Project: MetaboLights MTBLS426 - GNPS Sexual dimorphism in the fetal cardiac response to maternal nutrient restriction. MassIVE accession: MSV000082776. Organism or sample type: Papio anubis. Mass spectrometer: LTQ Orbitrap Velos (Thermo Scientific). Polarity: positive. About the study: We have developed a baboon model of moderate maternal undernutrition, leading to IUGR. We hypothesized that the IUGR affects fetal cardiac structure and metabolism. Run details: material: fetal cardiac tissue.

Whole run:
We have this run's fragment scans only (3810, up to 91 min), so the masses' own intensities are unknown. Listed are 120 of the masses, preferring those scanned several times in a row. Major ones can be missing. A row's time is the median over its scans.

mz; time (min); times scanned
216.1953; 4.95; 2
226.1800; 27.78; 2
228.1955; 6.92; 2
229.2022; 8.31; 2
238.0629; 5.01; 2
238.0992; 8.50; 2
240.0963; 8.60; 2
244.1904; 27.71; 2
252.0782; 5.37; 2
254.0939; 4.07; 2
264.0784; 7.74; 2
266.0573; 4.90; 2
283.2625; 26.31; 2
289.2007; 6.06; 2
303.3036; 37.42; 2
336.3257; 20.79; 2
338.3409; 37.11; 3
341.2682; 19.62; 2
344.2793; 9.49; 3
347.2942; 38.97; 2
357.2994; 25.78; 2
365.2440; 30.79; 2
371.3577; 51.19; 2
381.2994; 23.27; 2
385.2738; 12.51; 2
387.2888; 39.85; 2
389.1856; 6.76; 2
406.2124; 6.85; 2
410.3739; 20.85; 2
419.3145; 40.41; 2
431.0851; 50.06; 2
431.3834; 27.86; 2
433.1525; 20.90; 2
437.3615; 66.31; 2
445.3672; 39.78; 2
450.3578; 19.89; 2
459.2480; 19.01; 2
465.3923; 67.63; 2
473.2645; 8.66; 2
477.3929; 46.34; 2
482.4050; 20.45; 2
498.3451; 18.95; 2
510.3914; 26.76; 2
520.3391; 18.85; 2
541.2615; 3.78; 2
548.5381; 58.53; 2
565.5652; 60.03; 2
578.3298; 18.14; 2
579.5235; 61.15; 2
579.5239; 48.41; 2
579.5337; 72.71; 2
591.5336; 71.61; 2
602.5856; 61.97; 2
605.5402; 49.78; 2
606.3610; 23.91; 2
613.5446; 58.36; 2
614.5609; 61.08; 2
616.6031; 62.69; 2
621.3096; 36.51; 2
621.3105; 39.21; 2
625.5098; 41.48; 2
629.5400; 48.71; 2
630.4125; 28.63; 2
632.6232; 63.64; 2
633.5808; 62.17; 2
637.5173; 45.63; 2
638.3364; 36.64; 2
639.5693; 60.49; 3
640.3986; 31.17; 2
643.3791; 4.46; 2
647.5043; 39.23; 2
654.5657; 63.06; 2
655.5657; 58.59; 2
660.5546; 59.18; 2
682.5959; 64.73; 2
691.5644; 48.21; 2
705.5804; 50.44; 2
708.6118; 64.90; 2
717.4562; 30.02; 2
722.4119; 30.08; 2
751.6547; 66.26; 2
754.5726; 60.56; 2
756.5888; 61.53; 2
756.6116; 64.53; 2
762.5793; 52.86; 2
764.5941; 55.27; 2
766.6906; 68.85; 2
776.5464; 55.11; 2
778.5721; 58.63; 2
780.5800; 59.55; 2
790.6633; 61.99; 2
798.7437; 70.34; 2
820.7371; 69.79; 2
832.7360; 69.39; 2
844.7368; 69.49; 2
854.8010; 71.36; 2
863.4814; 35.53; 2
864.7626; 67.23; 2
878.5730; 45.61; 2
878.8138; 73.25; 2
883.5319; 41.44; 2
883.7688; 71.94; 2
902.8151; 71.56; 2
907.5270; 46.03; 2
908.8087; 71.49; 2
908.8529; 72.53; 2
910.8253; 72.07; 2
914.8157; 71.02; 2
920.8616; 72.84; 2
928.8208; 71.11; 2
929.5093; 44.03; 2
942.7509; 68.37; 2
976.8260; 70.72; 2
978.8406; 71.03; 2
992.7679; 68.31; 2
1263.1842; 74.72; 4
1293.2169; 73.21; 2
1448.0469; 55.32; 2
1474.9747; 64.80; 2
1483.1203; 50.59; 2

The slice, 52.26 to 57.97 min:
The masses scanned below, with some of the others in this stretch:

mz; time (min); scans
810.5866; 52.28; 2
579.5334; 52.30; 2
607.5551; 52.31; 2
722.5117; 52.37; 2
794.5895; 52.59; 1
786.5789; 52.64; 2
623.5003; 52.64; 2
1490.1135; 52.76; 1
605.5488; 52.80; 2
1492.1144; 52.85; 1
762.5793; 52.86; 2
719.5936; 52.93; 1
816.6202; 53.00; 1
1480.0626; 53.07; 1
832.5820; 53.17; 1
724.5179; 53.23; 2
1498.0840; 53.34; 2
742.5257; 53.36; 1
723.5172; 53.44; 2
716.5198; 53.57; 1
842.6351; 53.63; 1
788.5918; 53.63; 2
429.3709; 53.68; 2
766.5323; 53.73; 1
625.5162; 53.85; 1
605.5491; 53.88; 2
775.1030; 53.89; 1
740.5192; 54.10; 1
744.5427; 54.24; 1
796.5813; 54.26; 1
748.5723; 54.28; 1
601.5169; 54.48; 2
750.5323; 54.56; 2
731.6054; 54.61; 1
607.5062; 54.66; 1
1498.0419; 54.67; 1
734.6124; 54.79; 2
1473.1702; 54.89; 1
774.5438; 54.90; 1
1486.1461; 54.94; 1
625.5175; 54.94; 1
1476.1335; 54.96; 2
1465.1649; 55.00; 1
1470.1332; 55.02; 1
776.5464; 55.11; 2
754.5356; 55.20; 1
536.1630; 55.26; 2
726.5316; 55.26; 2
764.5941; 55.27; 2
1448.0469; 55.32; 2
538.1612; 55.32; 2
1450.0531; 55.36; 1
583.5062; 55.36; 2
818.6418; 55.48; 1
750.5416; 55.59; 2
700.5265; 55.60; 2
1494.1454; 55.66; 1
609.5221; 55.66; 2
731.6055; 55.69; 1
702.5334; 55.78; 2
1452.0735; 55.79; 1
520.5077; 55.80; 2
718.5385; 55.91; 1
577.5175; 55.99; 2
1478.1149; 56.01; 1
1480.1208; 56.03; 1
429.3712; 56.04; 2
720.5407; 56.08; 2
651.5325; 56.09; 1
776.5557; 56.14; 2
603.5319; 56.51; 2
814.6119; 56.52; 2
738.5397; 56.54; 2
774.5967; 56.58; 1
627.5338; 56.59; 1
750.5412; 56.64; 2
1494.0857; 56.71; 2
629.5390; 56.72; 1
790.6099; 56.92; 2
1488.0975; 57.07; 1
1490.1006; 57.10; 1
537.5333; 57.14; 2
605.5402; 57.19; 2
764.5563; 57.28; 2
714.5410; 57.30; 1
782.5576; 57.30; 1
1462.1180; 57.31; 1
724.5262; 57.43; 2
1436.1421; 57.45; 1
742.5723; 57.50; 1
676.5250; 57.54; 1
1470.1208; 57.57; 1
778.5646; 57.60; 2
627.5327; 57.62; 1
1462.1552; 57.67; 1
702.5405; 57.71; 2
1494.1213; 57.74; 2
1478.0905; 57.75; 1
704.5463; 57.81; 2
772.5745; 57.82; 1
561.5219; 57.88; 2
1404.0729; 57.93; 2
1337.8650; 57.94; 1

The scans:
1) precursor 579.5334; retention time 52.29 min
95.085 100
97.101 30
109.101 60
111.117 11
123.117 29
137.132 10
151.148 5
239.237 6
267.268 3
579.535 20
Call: The ion is C37H71O4+. Likely class: Glycerolipids.
Peak formulas, by exact mass: 95.085 C7H11+; 97.101 C7H13+; 109.101 C8H13+; 111.117 C8H15+; 123.117 C9H15+; 137.132 C10H17+; 151.148 C11H19+; 239.237 C16H31O+; 579.535 C37H71O4+ precursor

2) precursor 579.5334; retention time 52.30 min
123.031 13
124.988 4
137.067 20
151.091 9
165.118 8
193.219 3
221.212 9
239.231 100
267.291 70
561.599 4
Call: The ion is C37H71O4+. A better scan would help confirm this. Much of the strong signal is not assigned to this ion.

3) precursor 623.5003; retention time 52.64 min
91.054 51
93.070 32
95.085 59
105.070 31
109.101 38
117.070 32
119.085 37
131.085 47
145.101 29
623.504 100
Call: Likely formula C41H68O5 ([M+H-H2O]+, ion C41H67O4+). Likely class: Glycerolipids.
Peak formulas, by exact mass: 91.054 C7H7+; 93.070 C7H9+; 95.085 C7H11+; 105.070 C8H9+; 109.101 C8H13+; 117.070 C9H9+; 119.085 C9H11+; 131.085 C10H11+; 145.101 C11H13+; 623.504 C41H67O4+ precursor

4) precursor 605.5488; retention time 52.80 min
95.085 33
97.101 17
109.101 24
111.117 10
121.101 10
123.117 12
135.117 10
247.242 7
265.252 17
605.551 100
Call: Likely formula C39H74O5 ([M+H-H2O]+, ion C39H73O4+). Likely class: Glycerolipids.
Peak formulas, by exact mass: 95.085 C7H11+; 97.101 C7H13+; 109.101 C8H13+; 111.117 C8H15+; 121.101 C9H13+; 123.117 C9H15+; 135.117 C10H15+; 247.242 C18H31+; 265.252 C18H33O+; 605.551 C39H73O4+ precursor

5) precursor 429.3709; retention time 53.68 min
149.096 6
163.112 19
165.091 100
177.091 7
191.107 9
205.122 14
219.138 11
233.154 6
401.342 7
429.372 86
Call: The ion is C29H49O2+. Likely class: Prenol lipids.
Peak formulas, by exact mass: 149.096 C10H13O+; 163.112 C11H15O+; 165.091 C10H13O2+; 177.091 C11H13O2+; 191.107 C12H15O2+; 205.122 C13H17O2+; 219.138 C14H19O2+; 233.154 C15H21O2+ (C14H28 lost); 401.342 C27H45O2+ (C2H4 lost); 429.372 C29H49O2+ precursor

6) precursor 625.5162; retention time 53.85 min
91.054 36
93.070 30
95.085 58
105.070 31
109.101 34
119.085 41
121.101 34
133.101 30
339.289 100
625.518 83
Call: Likely formula C41H70O5 ([M+H-H2O]+, ion C41H69O4+). Likely class: Glycerolipids.
Peak formulas, by exact mass: 91.054 C7H7+; 93.070 C7H9+; 95.085 C7H11+; 105.070 C8H9+; 109.101 C8H13+; 119.085 C9H11+; 121.101 C9H13+; 133.101 C10H13+; 339.289 C21H39O3+; 625.518 C41H69O4+ precursor

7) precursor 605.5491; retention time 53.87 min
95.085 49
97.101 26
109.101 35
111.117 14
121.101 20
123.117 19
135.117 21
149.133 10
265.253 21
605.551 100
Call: The ion is C39H73O4+. Likely class: Glycerolipids.
Peak formulas, by exact mass: 95.085 C7H11+; 97.101 C7H13+; 109.101 C8H13+; 111.117 C8H15+; 121.101 C9H13+; 123.117 C9H15+; 135.117 C10H15+; 149.133 C11H17+; 265.253 C18H33O+; 605.551 C39H73O4+ precursor

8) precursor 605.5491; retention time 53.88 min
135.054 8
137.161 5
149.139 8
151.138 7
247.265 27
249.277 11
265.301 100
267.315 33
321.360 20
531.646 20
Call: The ion is C39H73O4+. A better scan would help confirm this. Much of the strong signal is not assigned to this ion.

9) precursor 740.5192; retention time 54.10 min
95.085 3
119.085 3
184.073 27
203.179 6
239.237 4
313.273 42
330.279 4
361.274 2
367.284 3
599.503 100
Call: The ion is C41H75NO8P+. Likely class: Glycerophospholipids.
Peak formulas, by exact mass: 184.073 C5H15NO4P+; 203.179 C15H23+; 239.237 C16H31O+; 313.273 C19H37O3+; 330.279 C22H36NO+; 599.503 C39H67O4+ (C2H8NO4P lost)

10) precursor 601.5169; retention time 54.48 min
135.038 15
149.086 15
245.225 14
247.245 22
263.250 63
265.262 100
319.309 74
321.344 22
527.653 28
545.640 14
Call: Ion formula probably C39H69O4+. A better scan would help confirm this. Much of the strong signal is not assigned to this ion.

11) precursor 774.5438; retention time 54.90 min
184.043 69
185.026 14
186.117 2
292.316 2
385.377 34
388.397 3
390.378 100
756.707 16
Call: The ion is C45H77NO7P+. A better scan would help confirm this. Much of the strong signal is not assigned to this ion.

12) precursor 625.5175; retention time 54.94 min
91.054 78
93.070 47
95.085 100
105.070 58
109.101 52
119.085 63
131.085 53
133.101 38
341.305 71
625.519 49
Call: Likely formula C41H70O5 ([M+H-H2O]+, ion C41H69O4+). Likely class: Glycerolipids.
Peak formulas, by exact mass: 91.054 C7H7+; 93.070 C7H9+; 95.085 C7H11+; 105.070 C8H9+; 109.101 C8H13+; 119.085 C9H11+; 131.085 C10H11+; 133.101 C10H13+; 341.305 C21H41O3+; 625.519 C41H69O4+ precursor

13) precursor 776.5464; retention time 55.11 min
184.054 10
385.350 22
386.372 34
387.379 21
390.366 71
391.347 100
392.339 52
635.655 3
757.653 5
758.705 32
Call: Ion formula probably C45H77NO7P+. The selected precursor is its M+2 isotope peak.

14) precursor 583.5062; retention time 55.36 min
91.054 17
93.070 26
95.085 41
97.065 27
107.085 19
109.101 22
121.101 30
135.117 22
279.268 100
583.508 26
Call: Ion formula probably C39H67O3+.
Peak formulas, by exact mass: 91.054 C7H7+; 93.070 C7H9+; 95.085 C7H11+; 97.065 C6H9O+; 107.085 C8H11+; 109.101 C8H13+; 121.101 C9H13+; 135.117 C10H15+; 279.268 C19H35O+; 583.508 C39H67O3+ precursor

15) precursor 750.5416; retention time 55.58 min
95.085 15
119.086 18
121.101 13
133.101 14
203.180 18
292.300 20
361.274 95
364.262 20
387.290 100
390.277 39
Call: The ion is C43H77NO7P+. Likely class: Glycerophospholipids.
Peak formulas, by exact mass: 95.085 C7H11+; 119.086 C9H11+; 121.101 C9H13+; 133.101 C10H13+; 203.180 C15H23+; 292.300 C20H38N+; 361.274 C23H37O3+; 387.290 C25H39O3+

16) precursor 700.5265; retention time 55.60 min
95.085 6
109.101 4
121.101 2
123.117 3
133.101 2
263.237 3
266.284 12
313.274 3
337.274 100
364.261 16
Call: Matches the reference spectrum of PE O-34:3: C39H74NO7P, ion [M+H]+. Class: ether phosphatidylethanolamine.
Peak formulas, by exact mass: 95.085 C7H11+; 109.101 C8H13+; 121.101 C9H13+; 123.117 C9H15+; 133.101 C10H13+; 263.237 C18H31O+; 266.284 C18H36N+; 313.274 C19H37O3+; 337.274 C21H37O3+

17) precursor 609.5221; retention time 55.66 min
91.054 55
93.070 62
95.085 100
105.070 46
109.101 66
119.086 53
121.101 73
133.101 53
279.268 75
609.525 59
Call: Candidate ion formulas, none certain: C41H69O3+, score 0.89. The first would be C41H68O3 as [M+H]+. Under C41H69O3+: fragment formulas: 279.268 C19H35O+, 133.101 C10H13+, 121.101 C9H13+, 119.086 C9H11+, 109.101 C8H13+, 105.070 C8H9+, 95.085 C7H11+, 93.070 C7H9+, 91.054 C7H7+.

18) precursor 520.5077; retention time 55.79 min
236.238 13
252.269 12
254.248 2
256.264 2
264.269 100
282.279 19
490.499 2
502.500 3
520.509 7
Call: The fragments point to ceramide: Cer 18:1;O2/16:0, C34H67NO3, [M+H-H2O]+.
Peak formulas, by exact mass: 236.238 C16H30N+; 252.269 C17H34N+; 264.269 C18H34N+; 282.279 C18H36NO+; 520.509 C34H66NO2+ precursor

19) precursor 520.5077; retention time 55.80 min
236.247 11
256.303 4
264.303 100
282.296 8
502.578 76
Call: The ion is C34H66NO2+. A better scan would help confirm this. Much of the strong signal is not assigned to this ion.

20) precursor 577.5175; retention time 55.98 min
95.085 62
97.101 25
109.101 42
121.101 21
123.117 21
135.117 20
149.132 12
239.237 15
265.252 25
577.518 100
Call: The ion is C37H69O4+. Likely class: Glycerolipids.
Peak formulas, by exact mass: 95.085 C7H11+; 97.101 C7H13+; 109.101 C8H13+; 121.101 C9H13+; 123.117 C9H15+; 135.117 C10H15+; 149.132 C11H17+; 239.237 C16H31O+; 265.252 C18H33O+; 577.518 C37H69O4+ precursor

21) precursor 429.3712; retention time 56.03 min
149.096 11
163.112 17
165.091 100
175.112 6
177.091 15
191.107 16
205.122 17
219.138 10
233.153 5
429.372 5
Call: The ion is C29H49O2+. Likely class: Prenol lipids.
Candidates, with the chance of each: Cc1c(C)c2c(c(C)c1O)C=CC(C)(CCCC(C)CCCC(C)CCCC(C)C)O2 as [M+H]+ (0.12); Tocopherylquinone, CC1=C(C)C(=O)C(CCC(C)(O)CCCC(C)CCCC(C)CCCC(C)C)=C(C)C1=O as [M+H-H2O]+ (0.09); Cc1c(C)c2c(c(C)c1O)CCC(C)(CCCC(C)CCCC(C)CCCC(C)(C)O)O2 as [M+H-H2O]+ (0.04); 13-hydroxy-alpha-tocopherol, Cc1c(C)c2c(c(C)c1O)CCC(C)(CCCC(C)CCCC(C)CCCC(C)CO)O2 as [M+H-H2O]+ (0.03); not listed (0.72)
Peak formulas, by exact mass: 149.096 C10H13O+; 163.112 C11H15O+; 165.091 C10H13O2+; 175.112 C12H15O+; 177.091 C11H13O2+; 191.107 C12H15O2+; 205.122 C13H17O2+; 219.138 C14H19O2+; 233.153 C15H21O2+ (C14H28 lost); 429.372 C29H49O2+ precursor

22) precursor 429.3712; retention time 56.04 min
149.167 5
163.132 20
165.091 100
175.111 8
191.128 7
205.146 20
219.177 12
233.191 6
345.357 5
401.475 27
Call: Ion formula probably C29H49O2+.
Peak formulas, by exact mass: 165.091 C10H13O2+; 175.111 C12H15O+; 233.191 C16H25O+ (C13H24O lost)

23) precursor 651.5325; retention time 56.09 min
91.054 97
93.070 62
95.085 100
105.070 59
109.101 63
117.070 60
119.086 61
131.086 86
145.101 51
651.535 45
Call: Likely formula C43H72O5 ([M+H-H2O]+, ion C43H71O4+). Likely class: Glycerolipids.
Peak formulas, by exact mass: 91.054 C7H7+; 93.070 C7H9+; 95.085 C7H11+; 105.070 C8H9+; 109.101 C8H13+; 117.070 C9H9+; 119.086 C9H11+; 131.086 C10H11+; 145.101 C11H13+; 651.535 C43H71O4+ precursor

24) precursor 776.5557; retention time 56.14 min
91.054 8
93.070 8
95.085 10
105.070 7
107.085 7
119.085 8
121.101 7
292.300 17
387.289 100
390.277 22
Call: The ion is C45H79NO7P+. Likely class: Glycerophospholipids.
Peak formulas, by exact mass: 91.054 C7H7+; 93.070 C7H9+; 95.085 C7H11+; 105.070 C8H9+; 107.085 C8H11+; 119.085 C9H11+; 121.101 C9H13+; 292.300 C20H38N+; 387.289 C25H39O3+

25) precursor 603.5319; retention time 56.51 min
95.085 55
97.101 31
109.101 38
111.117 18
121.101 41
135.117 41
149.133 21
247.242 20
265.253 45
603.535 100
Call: Likely formula C39H72O5 ([M+H-H2O]+, ion C39H71O4+). Likely class: Glycerolipids.
Peak formulas, by exact mass: 95.085 C7H11+; 97.101 C7H13+; 109.101 C8H13+; 111.117 C8H15+; 121.101 C9H13+; 135.117 C10H15+; 149.133 C11H17+; 247.242 C18H31+; 265.253 C18H33O+; 603.535 C39H71O4+ precursor

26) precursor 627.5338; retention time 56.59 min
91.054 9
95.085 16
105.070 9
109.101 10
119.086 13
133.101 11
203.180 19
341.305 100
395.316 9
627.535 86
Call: Likely formula C41H72O5 ([M+H-H2O]+, ion C41H71O4+). Likely class: Glycerolipids.
Peak formulas, by exact mass: 91.054 C7H7+; 95.085 C7H11+; 105.070 C8H9+; 109.101 C8H13+; 119.086 C9H11+; 133.101 C10H13+; 203.180 C15H23+; 341.305 C21H41O3+; 395.316 C24H43O4+; 627.535 C41H71O4+ precursor

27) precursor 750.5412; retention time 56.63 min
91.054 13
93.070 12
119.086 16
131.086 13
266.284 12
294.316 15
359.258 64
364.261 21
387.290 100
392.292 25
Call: The ion is C43H77NO7P+. Likely class: Glycerophospholipids.
Peak formulas, by exact mass: 91.054 C7H7+; 93.070 C7H9+; 119.086 C9H11+; 131.086 C10H11+; 266.284 C18H36N+; 294.316 C20H40N+; 359.258 C23H35O3+; 387.290 C25H39O3+

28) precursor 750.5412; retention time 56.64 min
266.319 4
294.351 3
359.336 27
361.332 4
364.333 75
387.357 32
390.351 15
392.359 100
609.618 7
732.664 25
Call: The ion is C43H77NO7P+. A better scan would help confirm this.

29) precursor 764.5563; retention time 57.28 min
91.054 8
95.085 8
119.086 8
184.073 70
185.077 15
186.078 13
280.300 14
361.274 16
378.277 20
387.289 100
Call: [M+H]+ of PC O-36:6, C44H78NO7P (rule-based lipid annotation).
Peak formulas, by exact mass: 91.054 C7H7+; 95.085 C7H11+; 119.086 C9H11+; 184.073 C5H15NO4P+; 280.300 C19H38N+; 361.274 C23H37O3+; 387.289 C25H39O3+

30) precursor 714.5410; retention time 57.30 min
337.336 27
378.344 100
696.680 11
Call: The ion is C40H77NO7P+. A better scan would help confirm this.

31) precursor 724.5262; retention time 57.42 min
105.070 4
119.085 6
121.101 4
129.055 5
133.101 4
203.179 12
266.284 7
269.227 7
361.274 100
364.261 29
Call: The ion is C41H75NO7P+. Likely class: Glycerophospholipids.
Peak formulas, by exact mass: 119.085 C9H11+; 129.055 C6H9O3+; 133.101 C10H13+; 203.179 C15H23+; 266.284 C18H36N+; 269.227 C20H29+; 361.274 C23H37O3+; 364.261 C18H39NO4P+

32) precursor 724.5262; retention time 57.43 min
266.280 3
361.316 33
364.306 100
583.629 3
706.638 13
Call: The ion is C41H75NO7P+. A better scan would help confirm this.

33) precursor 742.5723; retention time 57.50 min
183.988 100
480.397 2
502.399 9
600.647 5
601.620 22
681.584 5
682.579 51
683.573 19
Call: Ion formula probably C42H81NO7P+. A better scan would help confirm this.

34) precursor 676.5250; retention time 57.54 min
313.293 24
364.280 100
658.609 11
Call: Ion formula probably C37H75NO7P+.

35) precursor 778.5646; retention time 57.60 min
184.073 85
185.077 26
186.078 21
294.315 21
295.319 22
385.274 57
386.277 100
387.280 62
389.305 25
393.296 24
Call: No confident match or formula.

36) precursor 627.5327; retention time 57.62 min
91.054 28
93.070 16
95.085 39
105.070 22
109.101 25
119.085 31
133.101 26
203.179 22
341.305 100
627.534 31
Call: Likely formula C41H72O5 ([M+H-H2O]+, ion C41H71O4+). Likely class: Glycerolipids.
Peak formulas, by exact mass: 91.054 C7H7+; 93.070 C7H9+; 95.085 C7H11+; 105.070 C8H9+; 109.101 C8H13+; 119.085 C9H11+; 133.101 C10H13+; 203.179 C15H23+; 341.305 C21H41O3+; 627.534 C41H71O4+ precursor

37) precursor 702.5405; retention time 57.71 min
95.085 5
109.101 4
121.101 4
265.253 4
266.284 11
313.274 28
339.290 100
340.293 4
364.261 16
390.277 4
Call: Likely formula C39H76NO7P ([M+H]+, ion C39H77NO7P+). Likely class: Glycerophospholipids.
Peak formulas, by exact mass: 95.085 C7H11+; 266.284 C18H36N+; 313.274 C19H37O3+; 339.290 C21H39O3+; 390.277 C20H41NO4P+

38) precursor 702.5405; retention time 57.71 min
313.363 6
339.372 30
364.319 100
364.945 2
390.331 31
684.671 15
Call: Likely formula C39H76NO7P ([M+H]+, ion C39H77NO7P+). Likely class: Glycerophospholipids. A better scan would help confirm this.
Peak formulas, by exact mass: 364.319 C23H42NO2+

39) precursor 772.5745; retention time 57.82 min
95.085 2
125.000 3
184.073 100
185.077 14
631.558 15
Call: Ion formula probably C43H81NO8P+. The selected precursor is its M+2 isotope peak.

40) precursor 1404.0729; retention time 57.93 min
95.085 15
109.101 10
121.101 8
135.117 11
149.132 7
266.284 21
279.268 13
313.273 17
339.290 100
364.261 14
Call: [2M+H]+ of PE O-34:2, C39H76NO7P. Another ion of the same compound would help confirm this.
Peak formulas, by exact mass: 95.085 C7H11+; 109.101 C8H13+; 121.101 C9H13+; 135.117 C10H15+; 149.132 C11H17+; 266.284 C18H36N+; 279.268 C19H35O+; 313.273 C19H37O3+; 339.290 C21H39O3+

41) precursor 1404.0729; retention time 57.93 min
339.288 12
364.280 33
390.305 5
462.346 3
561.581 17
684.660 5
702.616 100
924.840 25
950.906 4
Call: The ion is C78H153N2O14P2+. Another ion of the same compound would help confirm this. Much of the strong signal is not assigned to this ion.

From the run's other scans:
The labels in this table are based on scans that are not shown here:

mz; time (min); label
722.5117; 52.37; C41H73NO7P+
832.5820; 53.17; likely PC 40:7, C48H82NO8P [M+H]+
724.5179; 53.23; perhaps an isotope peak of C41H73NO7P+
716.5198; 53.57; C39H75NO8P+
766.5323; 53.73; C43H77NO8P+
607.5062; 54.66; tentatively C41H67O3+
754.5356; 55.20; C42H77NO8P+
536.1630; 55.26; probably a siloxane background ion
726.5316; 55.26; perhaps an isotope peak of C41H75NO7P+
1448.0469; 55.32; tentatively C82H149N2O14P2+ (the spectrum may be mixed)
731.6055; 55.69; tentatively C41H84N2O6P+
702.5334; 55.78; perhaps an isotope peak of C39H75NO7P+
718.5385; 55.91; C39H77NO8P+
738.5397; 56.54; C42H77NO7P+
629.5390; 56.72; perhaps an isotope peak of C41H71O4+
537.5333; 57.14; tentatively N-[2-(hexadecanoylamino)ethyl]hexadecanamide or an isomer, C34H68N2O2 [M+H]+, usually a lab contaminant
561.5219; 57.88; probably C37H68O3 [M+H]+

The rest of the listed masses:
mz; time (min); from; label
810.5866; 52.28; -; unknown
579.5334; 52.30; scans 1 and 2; C37H71O4+
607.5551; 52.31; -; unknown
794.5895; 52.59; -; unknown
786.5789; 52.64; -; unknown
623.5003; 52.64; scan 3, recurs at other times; probably C41H68O5 [M+H-H2O]+ (perhaps background, or a peak's tail)
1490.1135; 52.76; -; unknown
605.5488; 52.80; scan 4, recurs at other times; probably C39H74O5 [M+H-H2O]+ (perhaps background, or a peak's tail)
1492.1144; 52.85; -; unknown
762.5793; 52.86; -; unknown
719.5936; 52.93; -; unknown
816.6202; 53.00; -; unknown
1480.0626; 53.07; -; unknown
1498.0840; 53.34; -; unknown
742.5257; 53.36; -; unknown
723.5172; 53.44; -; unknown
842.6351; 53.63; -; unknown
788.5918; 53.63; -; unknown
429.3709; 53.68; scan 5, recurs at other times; C29H49O2+ (perhaps background, or a peak's tail)
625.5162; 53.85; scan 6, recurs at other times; probably C41H70O5 [M+H-H2O]+ (perhaps background, or a peak's tail)
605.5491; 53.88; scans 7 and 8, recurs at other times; C39H73O4+ (perhaps background, or a peak's tail)
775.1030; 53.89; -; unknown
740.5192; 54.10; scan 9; C41H75NO8P+
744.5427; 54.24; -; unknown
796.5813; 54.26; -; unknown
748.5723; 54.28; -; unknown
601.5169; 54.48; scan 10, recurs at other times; tentatively C39H69O4+ (the spectrum may be mixed) (perhaps background, or a peak's tail)
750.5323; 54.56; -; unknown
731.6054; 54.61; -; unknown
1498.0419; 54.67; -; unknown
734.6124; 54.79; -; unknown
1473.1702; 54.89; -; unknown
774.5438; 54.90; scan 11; probably C45H77NO7P+ (the spectrum may be mixed)
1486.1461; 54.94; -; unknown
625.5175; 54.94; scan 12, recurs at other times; probably C41H70O5 [M+H-H2O]+ (perhaps background, or a peak's tail)
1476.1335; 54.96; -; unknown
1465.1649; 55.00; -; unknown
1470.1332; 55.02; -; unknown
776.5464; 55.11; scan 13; perhaps an isotope peak of C45H77NO7P+
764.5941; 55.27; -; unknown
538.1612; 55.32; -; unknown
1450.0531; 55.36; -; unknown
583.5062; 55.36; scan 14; tentatively C39H67O3+
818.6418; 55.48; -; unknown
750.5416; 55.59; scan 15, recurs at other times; C43H77NO7P+ (perhaps background, or a peak's tail)
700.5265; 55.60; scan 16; putatively PE O-34:3, C39H74NO7P [M+H]+
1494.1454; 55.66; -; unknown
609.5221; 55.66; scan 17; unknown
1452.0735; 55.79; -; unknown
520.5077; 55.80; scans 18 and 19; Cer 18:1;O2/16:0, C34H67NO3 [M+H-H2O]+
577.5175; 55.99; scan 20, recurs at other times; C37H69O4+ (perhaps background, or a peak's tail)
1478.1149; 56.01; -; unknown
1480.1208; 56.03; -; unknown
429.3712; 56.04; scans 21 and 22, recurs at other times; C29H49O2+ (perhaps background, or a peak's tail)
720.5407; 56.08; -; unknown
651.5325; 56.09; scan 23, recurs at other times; probably C43H72O5 [M+H-H2O]+ (perhaps background, or a peak's tail)
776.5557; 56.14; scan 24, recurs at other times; C45H79NO7P+ (perhaps background, or a peak's tail)
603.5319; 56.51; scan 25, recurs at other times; probably C39H72O5 [M+H-H2O]+ (perhaps background, or a peak's tail)
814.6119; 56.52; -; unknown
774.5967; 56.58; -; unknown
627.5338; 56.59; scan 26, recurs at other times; probably C41H72O5 [M+H-H2O]+ (perhaps background, or a peak's tail)
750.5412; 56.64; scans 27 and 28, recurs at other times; C43H77NO7P+ (perhaps background, or a peak's tail)
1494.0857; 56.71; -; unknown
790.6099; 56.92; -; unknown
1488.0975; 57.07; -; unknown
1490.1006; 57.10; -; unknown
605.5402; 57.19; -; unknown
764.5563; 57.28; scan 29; PC O-36:6, C44H78NO7P [M+H]+
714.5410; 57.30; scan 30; probably C40H77NO7P+
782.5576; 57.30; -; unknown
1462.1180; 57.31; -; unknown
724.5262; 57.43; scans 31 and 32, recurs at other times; C41H75NO7P+ (perhaps background, or a peak's tail)
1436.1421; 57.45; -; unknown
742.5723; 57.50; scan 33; tentatively C42H81NO7P+
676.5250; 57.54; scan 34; tentatively C37H75NO7P+
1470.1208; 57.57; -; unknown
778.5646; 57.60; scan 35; unknown
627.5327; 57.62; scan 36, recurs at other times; probably C41H72O5 [M+H-H2O]+ (perhaps background, or a peak's tail)
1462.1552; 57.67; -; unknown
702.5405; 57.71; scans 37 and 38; probably C39H76NO7P [M+H]+
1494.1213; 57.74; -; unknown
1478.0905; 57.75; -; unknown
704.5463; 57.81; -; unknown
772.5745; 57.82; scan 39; perhaps an isotope peak of C43H81NO8P+
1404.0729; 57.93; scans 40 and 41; likely PE O-34:2, C39H76NO7P [2M+H]+
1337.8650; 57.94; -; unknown